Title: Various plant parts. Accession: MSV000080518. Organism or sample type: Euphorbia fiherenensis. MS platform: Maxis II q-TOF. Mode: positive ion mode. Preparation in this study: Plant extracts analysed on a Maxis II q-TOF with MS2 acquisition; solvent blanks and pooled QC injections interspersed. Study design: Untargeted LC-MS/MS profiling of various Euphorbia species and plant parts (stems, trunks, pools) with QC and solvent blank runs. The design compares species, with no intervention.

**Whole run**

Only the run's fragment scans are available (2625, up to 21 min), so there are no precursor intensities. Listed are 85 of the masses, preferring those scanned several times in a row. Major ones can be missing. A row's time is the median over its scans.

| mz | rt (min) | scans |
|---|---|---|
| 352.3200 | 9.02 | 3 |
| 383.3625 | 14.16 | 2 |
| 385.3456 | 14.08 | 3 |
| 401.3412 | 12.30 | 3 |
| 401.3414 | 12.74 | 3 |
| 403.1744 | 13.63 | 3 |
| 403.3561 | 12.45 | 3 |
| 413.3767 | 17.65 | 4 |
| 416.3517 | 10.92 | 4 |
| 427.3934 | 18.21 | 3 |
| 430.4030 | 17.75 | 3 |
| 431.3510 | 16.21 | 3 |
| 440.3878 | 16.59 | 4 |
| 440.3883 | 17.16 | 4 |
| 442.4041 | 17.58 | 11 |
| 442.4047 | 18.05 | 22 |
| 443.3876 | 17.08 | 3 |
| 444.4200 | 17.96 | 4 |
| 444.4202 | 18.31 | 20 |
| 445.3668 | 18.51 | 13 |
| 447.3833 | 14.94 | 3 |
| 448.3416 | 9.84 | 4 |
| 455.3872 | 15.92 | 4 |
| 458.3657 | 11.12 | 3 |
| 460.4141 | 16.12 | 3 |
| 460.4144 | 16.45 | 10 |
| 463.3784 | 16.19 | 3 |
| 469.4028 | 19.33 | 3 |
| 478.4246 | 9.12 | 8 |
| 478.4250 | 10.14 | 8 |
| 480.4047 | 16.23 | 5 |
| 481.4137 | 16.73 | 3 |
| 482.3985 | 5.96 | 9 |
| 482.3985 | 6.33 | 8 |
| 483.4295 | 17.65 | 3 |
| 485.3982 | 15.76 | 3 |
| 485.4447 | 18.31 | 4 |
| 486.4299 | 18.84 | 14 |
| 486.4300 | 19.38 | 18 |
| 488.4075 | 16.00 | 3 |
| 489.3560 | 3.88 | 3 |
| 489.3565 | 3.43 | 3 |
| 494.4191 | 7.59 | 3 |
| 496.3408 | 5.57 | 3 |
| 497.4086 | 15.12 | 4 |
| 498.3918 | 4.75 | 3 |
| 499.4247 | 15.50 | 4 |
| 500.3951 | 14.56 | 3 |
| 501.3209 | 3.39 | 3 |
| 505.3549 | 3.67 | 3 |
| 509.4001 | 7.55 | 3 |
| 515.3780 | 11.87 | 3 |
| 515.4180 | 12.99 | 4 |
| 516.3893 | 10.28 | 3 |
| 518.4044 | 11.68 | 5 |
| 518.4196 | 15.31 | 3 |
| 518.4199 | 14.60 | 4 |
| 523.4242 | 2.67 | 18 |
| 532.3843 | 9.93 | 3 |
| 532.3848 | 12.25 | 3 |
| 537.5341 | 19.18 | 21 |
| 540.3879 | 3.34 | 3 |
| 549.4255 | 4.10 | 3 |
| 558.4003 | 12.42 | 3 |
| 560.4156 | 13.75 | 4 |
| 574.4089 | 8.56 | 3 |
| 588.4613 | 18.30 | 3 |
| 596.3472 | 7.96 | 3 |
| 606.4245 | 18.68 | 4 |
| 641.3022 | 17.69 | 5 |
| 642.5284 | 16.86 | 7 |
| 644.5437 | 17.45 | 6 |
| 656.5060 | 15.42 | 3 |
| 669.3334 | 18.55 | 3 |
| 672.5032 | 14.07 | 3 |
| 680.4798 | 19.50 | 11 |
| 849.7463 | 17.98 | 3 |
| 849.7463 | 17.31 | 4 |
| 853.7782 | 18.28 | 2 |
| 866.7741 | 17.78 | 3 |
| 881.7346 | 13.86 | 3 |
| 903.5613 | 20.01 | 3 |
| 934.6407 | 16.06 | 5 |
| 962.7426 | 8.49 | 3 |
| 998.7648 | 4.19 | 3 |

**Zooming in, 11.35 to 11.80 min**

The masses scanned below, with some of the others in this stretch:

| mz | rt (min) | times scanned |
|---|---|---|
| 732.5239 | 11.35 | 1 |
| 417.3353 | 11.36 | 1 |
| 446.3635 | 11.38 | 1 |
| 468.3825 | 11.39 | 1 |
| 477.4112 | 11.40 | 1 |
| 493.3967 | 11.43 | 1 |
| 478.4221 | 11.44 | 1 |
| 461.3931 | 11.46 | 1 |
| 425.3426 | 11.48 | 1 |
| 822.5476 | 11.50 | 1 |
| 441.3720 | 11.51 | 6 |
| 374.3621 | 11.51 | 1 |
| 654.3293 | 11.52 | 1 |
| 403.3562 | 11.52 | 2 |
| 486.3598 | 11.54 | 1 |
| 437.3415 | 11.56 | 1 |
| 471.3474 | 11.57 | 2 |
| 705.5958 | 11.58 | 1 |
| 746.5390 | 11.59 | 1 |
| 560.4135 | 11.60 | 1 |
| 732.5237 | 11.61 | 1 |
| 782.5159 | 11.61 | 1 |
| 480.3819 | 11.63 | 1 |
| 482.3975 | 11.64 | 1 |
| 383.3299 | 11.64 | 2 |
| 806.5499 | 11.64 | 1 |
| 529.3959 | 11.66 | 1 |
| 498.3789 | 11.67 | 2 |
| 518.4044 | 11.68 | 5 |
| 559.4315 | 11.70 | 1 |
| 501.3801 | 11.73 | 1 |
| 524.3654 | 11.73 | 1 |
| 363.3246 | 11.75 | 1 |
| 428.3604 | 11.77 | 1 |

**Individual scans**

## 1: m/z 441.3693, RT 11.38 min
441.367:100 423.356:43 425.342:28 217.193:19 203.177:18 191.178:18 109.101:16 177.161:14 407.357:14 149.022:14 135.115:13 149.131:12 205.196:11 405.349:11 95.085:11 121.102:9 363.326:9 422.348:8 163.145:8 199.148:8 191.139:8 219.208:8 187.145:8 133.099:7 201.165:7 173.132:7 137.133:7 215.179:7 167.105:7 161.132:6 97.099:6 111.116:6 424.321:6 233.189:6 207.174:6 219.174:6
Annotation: Composition C30H49O2+; not identified further. (p = 0.95).
Peaks:
- 441.367 C30H49O2+ (precursor)
- 425.342 C29H45O2+ (CH4 lost)
- 405.349 C30H45+ (2 H2O lost)
- 363.326 C24H43O2+ (C6H6 lost)
- 233.189 C16H25O+
- 219.208 C16H27+
- 219.174 C15H23O+
- 217.193 C16H25+
- 215.179 C16H23+
- 207.174 C14H23O+
- 205.196 C15H25+
- 201.165 C15H21+
- 199.148 C15H19+
- 173.132 C13H17+
- 167.105 C10H15O2+
- 137.133 C10H17+
- 133.099 C10H13+
- 111.116 C8H15+
- 109.101 C8H13+
- 95.085 C7H11+

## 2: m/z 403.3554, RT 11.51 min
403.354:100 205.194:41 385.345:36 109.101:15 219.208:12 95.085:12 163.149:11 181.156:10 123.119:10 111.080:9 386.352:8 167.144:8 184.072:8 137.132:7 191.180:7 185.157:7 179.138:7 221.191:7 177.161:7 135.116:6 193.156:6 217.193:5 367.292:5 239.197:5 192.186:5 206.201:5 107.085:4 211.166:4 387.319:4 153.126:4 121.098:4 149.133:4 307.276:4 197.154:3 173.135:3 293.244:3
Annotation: C27H47O2+; most likely C27H46O2 as [M+H]+. No structure assigned. (p = 0.85).
Peaks:
- 403.354 C27H47O2+ (precursor)
- 385.345 C27H45O+ (H2O lost)
- 293.244 C19H33O2+
- 221.191 C15H25O+
- 217.193 C16H25+
- 205.194 C15H25+
- 197.154 C12H21O2+
- 193.156 C13H21O+
- 167.144 C11H19O+
- 153.126 C10H17O+
- 137.132 C10H17+
- 111.080 C7H11O+
- 109.101 C8H13+
- 107.085 C8H11+
- 95.085 C7H11+

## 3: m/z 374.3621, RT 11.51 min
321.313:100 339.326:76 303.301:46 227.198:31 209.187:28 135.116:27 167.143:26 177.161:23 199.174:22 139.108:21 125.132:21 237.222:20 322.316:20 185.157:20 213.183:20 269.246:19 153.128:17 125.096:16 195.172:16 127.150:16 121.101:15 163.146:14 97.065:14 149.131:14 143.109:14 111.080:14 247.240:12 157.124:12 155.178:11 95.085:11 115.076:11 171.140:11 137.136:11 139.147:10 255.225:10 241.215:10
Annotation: C22H48NO3+; most likely C22H44O3 as [M+NH4]+. No structure assigned. (p = 0.90).
Peaks:
- 339.326 C22H43O2+ (H2O + NH3 lost)
- 321.313 C22H41O+ (2 H2O + NH3 lost)
- 303.301 C22H39+
- 195.172 C13H23O+
- 167.143 C11H19O+
- 157.124 C9H17O2+
- 155.178 C11H23+
- 153.128 C10H17O+
- 139.147 C10H19+
- 125.132 C9H17+
- 125.096 C8H13O+
- 115.076 C6H11O2+
- 111.080 C7H11O+
- 97.065 C6H9O+
- 95.085 C7H11+

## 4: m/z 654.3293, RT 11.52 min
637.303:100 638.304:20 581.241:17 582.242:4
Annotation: Neutral losses: NH3 to 637.303. Formula candidates: C42H44N3O4+ 0.18; C30H56NO10S2+ 0.09.

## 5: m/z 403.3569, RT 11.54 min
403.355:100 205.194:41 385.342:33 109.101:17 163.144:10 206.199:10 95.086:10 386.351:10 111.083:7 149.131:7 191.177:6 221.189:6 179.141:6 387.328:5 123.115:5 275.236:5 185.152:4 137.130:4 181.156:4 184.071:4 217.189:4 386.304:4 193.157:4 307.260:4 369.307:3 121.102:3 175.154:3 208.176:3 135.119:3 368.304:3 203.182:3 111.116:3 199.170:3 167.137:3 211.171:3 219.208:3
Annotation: C27H47O2+; most likely C27H46O2 as [M+H]+. No structure assigned. (p = 0.85).
Peaks:
- 403.355 C27H47O2+ (precursor)
- 387.328 C26H43O2+ (CH4 lost)
- 385.342 C27H45O+ (H2O lost)
- 307.260 C20H35O2+ (C7H12 lost)
- 275.236 C19H31O+
- 221.189 C15H25O+
- 219.208 C16H27+
- 211.171 C13H23O2+
- 205.194 C15H25+
- 199.170 C12H23O2+
- 193.157 C13H21O+
- 185.152 C11H21O2+
- 179.141 C12H19O+
- 111.116 C8H15+
- 109.101 C8H13+
- 95.086 C7H11+

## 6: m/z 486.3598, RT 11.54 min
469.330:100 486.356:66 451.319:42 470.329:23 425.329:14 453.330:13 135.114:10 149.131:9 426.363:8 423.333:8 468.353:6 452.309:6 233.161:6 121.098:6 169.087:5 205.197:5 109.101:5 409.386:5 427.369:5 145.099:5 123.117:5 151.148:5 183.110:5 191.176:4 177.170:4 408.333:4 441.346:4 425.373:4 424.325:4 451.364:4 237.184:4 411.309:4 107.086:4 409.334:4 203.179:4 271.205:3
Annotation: Best ion formula, uncertain: C30H48NO4+. (p = 0.57).
Peaks:
- 486.356 C30H48NO4+ (precursor)
- 470.329 C29H44NO4+ (CH4 lost)
- 469.330 C30H45O4+ (NH3 lost)
- 451.319 C30H43O3+ (H2O + NH3 lost)
- 424.325 C28H42NO2+ (C2H6O2 lost)
- 205.197 C15H25+
- 169.087 C9H13O3+
- 151.148 C11H19+
- 145.099 C11H13+
- 109.101 C8H13+
Candidates for C30H44O4 [M+NH4]+, with the chance of each:
- Ganoderic acid dm, CC(=CCCC(C)C1CCC2(C)C3=C(CCC12C)C1(C)CCC(=O)C(C)(C)C1CC3=O)C(=O)O: 0.17
- something else: 0.83

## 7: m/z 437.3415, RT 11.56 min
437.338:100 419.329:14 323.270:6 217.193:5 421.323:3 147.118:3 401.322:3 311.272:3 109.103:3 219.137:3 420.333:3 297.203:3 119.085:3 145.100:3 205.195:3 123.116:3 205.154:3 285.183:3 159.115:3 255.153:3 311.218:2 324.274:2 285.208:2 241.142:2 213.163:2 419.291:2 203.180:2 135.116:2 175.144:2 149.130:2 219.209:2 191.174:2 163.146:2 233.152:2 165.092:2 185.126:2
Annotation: Best ion formula, uncertain: C30H45O2+. (p = 0.77).
Peaks:
- 437.338 C30H45O2+ (precursor)
- 419.329 C30H43O+ (H2O lost)
- 401.322 C30H41+ (2 H2O lost)
- 323.270 C24H35+
- 311.272 C23H35+
- 285.183 C19H25O2+
- 233.152 C15H21O2+
- 219.209 C16H27+
- 219.137 C14H19O2+
- 217.193 C16H25+
- 213.163 C16H21+
- 205.195 C15H25+
- 165.092 C10H13O2+
- 159.115 C12H15+
- 147.118 C11H15+
- 145.100 C11H13+
- 119.085 C9H11+

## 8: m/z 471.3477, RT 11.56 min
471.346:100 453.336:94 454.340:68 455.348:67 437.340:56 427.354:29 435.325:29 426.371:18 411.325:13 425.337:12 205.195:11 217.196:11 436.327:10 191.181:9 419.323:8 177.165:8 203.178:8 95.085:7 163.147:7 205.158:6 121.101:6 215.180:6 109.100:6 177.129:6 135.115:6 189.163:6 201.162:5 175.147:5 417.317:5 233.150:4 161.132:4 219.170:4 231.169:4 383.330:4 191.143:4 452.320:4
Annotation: C30H47O4+; most likely C30H46O4 as [M+H]+. No structure assigned. (p = 0.76).
Peaks:
- 471.346 C30H47O4+ (precursor)
- 453.336 C30H45O3+ (H2O lost)
- 435.325 C30H43O2+ (2 H2O lost)
- 427.354 C29H47O2+ (CO2 lost)
- 425.337 C29H45O2+ (CH2O2 lost)
- 417.317 C30H41O+ (3 H2O lost)
- 411.325 C28H43O2+ (C2H4O2 lost)
- 383.330 C27H43O+ (C3H4O3 lost)
- 217.196 C16H25+
- 215.180 C16H23+
- 205.195 C15H25+
- 205.158 C14H21O+
- 201.162 C15H21+
- 191.143 C13H19O+
- 177.129 C12H17O+
- 175.147 C13H19+
- 109.100 C8H13+
- 95.085 C7H11+

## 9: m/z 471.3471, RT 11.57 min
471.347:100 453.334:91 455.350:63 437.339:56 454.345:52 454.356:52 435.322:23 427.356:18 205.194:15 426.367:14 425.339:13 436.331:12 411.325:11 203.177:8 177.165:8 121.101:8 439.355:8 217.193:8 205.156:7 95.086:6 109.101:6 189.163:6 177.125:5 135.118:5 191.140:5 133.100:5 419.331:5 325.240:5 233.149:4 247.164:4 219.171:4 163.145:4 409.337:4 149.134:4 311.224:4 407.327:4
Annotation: C30H47O4+; most likely C30H46O4 as [M+H]+. No structure assigned. (p = 0.75).
Peaks:
- 471.347 C30H47O4+ (precursor)
- 453.334 C30H45O3+ (H2O lost)
- 435.322 C30H43O2+ (2 H2O lost)
- 427.356 C29H47O2+ (CO2 lost)
- 425.339 C29H45O2+ (CH2O2 lost)
- 411.325 C28H43O2+ (C2H4O2 lost)
- 407.327 C29H43O+ (CH2O2 + H2O lost)
- 325.240 C19H33O4+
- 311.224 C18H31O4+
- 217.193 C16H25+
- 205.194 C15H25+
- 205.156 C14H21O+
- 133.100 C10H13+
- 109.101 C8H13+
- 95.086 C7H11+

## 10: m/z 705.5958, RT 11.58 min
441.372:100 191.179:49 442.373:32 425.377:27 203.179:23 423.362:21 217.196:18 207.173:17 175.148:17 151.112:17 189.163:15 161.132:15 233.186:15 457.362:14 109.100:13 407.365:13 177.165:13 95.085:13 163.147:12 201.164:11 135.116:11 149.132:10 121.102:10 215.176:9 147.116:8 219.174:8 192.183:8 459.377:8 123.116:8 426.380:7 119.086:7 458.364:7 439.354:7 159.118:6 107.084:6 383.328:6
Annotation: Not annotated.

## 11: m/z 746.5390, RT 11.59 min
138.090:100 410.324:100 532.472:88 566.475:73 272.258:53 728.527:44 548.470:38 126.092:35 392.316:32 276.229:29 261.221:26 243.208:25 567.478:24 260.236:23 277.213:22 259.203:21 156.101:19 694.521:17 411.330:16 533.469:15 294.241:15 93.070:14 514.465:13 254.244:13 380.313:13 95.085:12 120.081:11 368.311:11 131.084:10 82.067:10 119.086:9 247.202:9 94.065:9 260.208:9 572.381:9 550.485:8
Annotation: Tentatively the lipid HexCer 34:2;O5 (C40H75NO11, [M+H]+). (p = 0.55).
Peaks:
- 728.527 C40H74NO10+ (H2O lost)
- 572.381 C30H54NO9+
- 566.475 C34H64NO5+
- 550.485 C34H64NO4+
- 548.470 C34H62NO4+
- 533.469 C38H61O+
- 532.472 C34H62NO3+
- 410.324 C24H44NO4+
- 392.316 C24H42NO3+
- 380.313 C23H42NO3+
- 294.241 C18H32NO2+
- 277.213 C18H29O2+
- 272.258 C16H34NO2+
- 261.221 C18H29O+
- 260.236 C18H30N+
- 259.203 C18H27O+
- 247.202 C17H27O+
- 243.208 C18H27+
- 156.101 C8H14NO2+
- 138.090 C8H12NO+
- 131.084 C10H11+
- 126.092 C7H12NO+
- 120.081 C8H10N+
- 119.086 C9H11+
- 95.085 C7H11+
- 94.065 C6H8N+
- 93.070 C7H9+

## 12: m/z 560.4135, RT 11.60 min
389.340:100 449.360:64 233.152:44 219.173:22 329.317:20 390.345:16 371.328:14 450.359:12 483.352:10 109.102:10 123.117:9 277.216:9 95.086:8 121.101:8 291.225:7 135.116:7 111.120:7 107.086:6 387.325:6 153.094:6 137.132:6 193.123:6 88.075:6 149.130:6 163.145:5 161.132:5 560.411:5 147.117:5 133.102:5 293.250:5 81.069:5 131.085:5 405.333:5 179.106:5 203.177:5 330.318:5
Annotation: Low-mass fragments fit 109.102 C8H13+, 88.075 C4H10NO+.

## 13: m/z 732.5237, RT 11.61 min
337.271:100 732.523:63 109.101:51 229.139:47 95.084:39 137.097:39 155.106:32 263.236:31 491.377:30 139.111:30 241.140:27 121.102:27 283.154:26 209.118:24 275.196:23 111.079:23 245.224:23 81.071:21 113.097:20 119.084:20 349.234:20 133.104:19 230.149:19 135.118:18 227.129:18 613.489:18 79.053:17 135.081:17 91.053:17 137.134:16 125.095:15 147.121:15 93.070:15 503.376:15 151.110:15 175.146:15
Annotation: Low-mass fragments fit 137.134 C10H17+, 81.071 C6H9+.

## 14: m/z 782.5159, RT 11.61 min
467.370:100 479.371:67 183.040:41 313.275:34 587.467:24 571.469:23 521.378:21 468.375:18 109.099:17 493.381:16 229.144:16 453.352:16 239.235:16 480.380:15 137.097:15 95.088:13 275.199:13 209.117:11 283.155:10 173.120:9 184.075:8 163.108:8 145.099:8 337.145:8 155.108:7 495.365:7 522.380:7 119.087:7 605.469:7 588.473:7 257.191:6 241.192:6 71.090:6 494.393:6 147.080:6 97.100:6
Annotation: Low-mass fragments fit 155.108 C9H15O2+, 97.100 C7H13+.

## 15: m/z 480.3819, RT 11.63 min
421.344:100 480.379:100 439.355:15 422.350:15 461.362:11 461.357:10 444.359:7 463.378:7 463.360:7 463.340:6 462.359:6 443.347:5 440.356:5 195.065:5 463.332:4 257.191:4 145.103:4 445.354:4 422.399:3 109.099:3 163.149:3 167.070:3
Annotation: Best ion formula, uncertain: C32H50NO2+. This ion alone may not settle the call. (p = 0.85).
Peaks:
- 480.379 C32H50NO2+ (precursor)
- 463.360 C32H47O2+ (NH3 lost)
- 444.359 C32H46N+ (2 H2O lost)
- 439.355 C30H47O2+ (C2H3N lost)
- 421.344 C30H45O+ (C2H5NO lost)

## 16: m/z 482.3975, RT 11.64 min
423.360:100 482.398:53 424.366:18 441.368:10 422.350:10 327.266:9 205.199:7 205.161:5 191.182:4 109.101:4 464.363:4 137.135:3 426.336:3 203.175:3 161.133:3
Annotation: Composition C32H52NO2+; not identified further. This ion alone may not settle the call. (p = 0.93).
Peaks:
- 482.398 C32H52NO2+ (precursor)
- 441.368 C30H49O2+ (C2H3N lost)
- 423.360 C30H47O+ (C2H5NO lost)
- 327.266 C23H35O+

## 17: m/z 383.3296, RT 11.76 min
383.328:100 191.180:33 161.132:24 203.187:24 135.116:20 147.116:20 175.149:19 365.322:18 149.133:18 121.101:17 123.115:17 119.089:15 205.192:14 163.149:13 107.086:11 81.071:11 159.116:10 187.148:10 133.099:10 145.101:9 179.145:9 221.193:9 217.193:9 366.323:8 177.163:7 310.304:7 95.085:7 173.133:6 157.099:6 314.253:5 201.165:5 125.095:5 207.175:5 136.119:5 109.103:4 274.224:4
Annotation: Composition C27H43O+; not identified further. (p = 0.99).
Peaks:
- 383.328 C27H43O+ (precursor)
- 365.322 C27H41+ (H2O lost)
- 217.193 C16H25+
- 207.175 C14H23O+
- 205.192 C15H25+
- 201.165 C15H21+
- 187.148 C14H19+
- 175.149 C13H19+
- 173.133 C13H17+
- 159.116 C12H15+
- 157.099 C12H13+
- 147.116 C11H15+
- 145.101 C11H13+
- 125.095 C8H13O+
- 109.103 C8H13+
- 107.086 C8H11+
- 95.085 C7H11+
- 81.071 C6H9+

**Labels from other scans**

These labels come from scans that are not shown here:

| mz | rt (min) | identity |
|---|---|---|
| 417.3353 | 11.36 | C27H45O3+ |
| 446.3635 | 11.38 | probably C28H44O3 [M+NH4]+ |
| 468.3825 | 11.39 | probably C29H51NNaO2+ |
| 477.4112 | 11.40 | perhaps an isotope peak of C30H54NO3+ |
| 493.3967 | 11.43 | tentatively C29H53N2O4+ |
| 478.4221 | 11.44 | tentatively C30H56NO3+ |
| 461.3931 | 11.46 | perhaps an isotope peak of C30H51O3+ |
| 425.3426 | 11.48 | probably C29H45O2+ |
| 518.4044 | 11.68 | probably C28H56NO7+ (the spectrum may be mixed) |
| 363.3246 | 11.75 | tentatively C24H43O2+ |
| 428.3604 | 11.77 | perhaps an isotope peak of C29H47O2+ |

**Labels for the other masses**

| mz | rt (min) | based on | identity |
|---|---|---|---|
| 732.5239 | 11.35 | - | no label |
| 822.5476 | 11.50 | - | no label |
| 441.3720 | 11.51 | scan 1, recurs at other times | C30H49O2+ (perhaps background, or a peak's tail) |
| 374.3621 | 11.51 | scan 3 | probably C22H44O3 [M+NH4]+ |
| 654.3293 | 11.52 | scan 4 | no label |
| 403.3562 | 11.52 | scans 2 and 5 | probably C27H46O2 [M+H]+ |
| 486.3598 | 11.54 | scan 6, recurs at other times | tentatively C30H48NO4+ (perhaps background, or a peak's tail) |
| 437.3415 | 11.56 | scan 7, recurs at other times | tentatively C30H45O2+ (perhaps background, or a peak's tail) |
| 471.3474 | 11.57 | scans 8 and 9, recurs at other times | probably C30H46O4 [M+H]+ (perhaps background, or a peak's tail) |
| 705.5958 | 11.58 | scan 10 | no label |
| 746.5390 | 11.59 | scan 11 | tentatively HexCer 34:2;O5, C40H75NO11 [M+H]+ |
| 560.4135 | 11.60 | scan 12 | no label |
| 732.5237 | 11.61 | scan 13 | no label |
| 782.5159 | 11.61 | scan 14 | no label |
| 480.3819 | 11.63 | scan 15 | tentatively C32H50NO2+ |
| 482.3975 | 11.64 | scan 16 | probably C32H52NO2+ |
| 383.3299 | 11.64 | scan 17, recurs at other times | C27H43O+ (perhaps background, or a peak's tail) |
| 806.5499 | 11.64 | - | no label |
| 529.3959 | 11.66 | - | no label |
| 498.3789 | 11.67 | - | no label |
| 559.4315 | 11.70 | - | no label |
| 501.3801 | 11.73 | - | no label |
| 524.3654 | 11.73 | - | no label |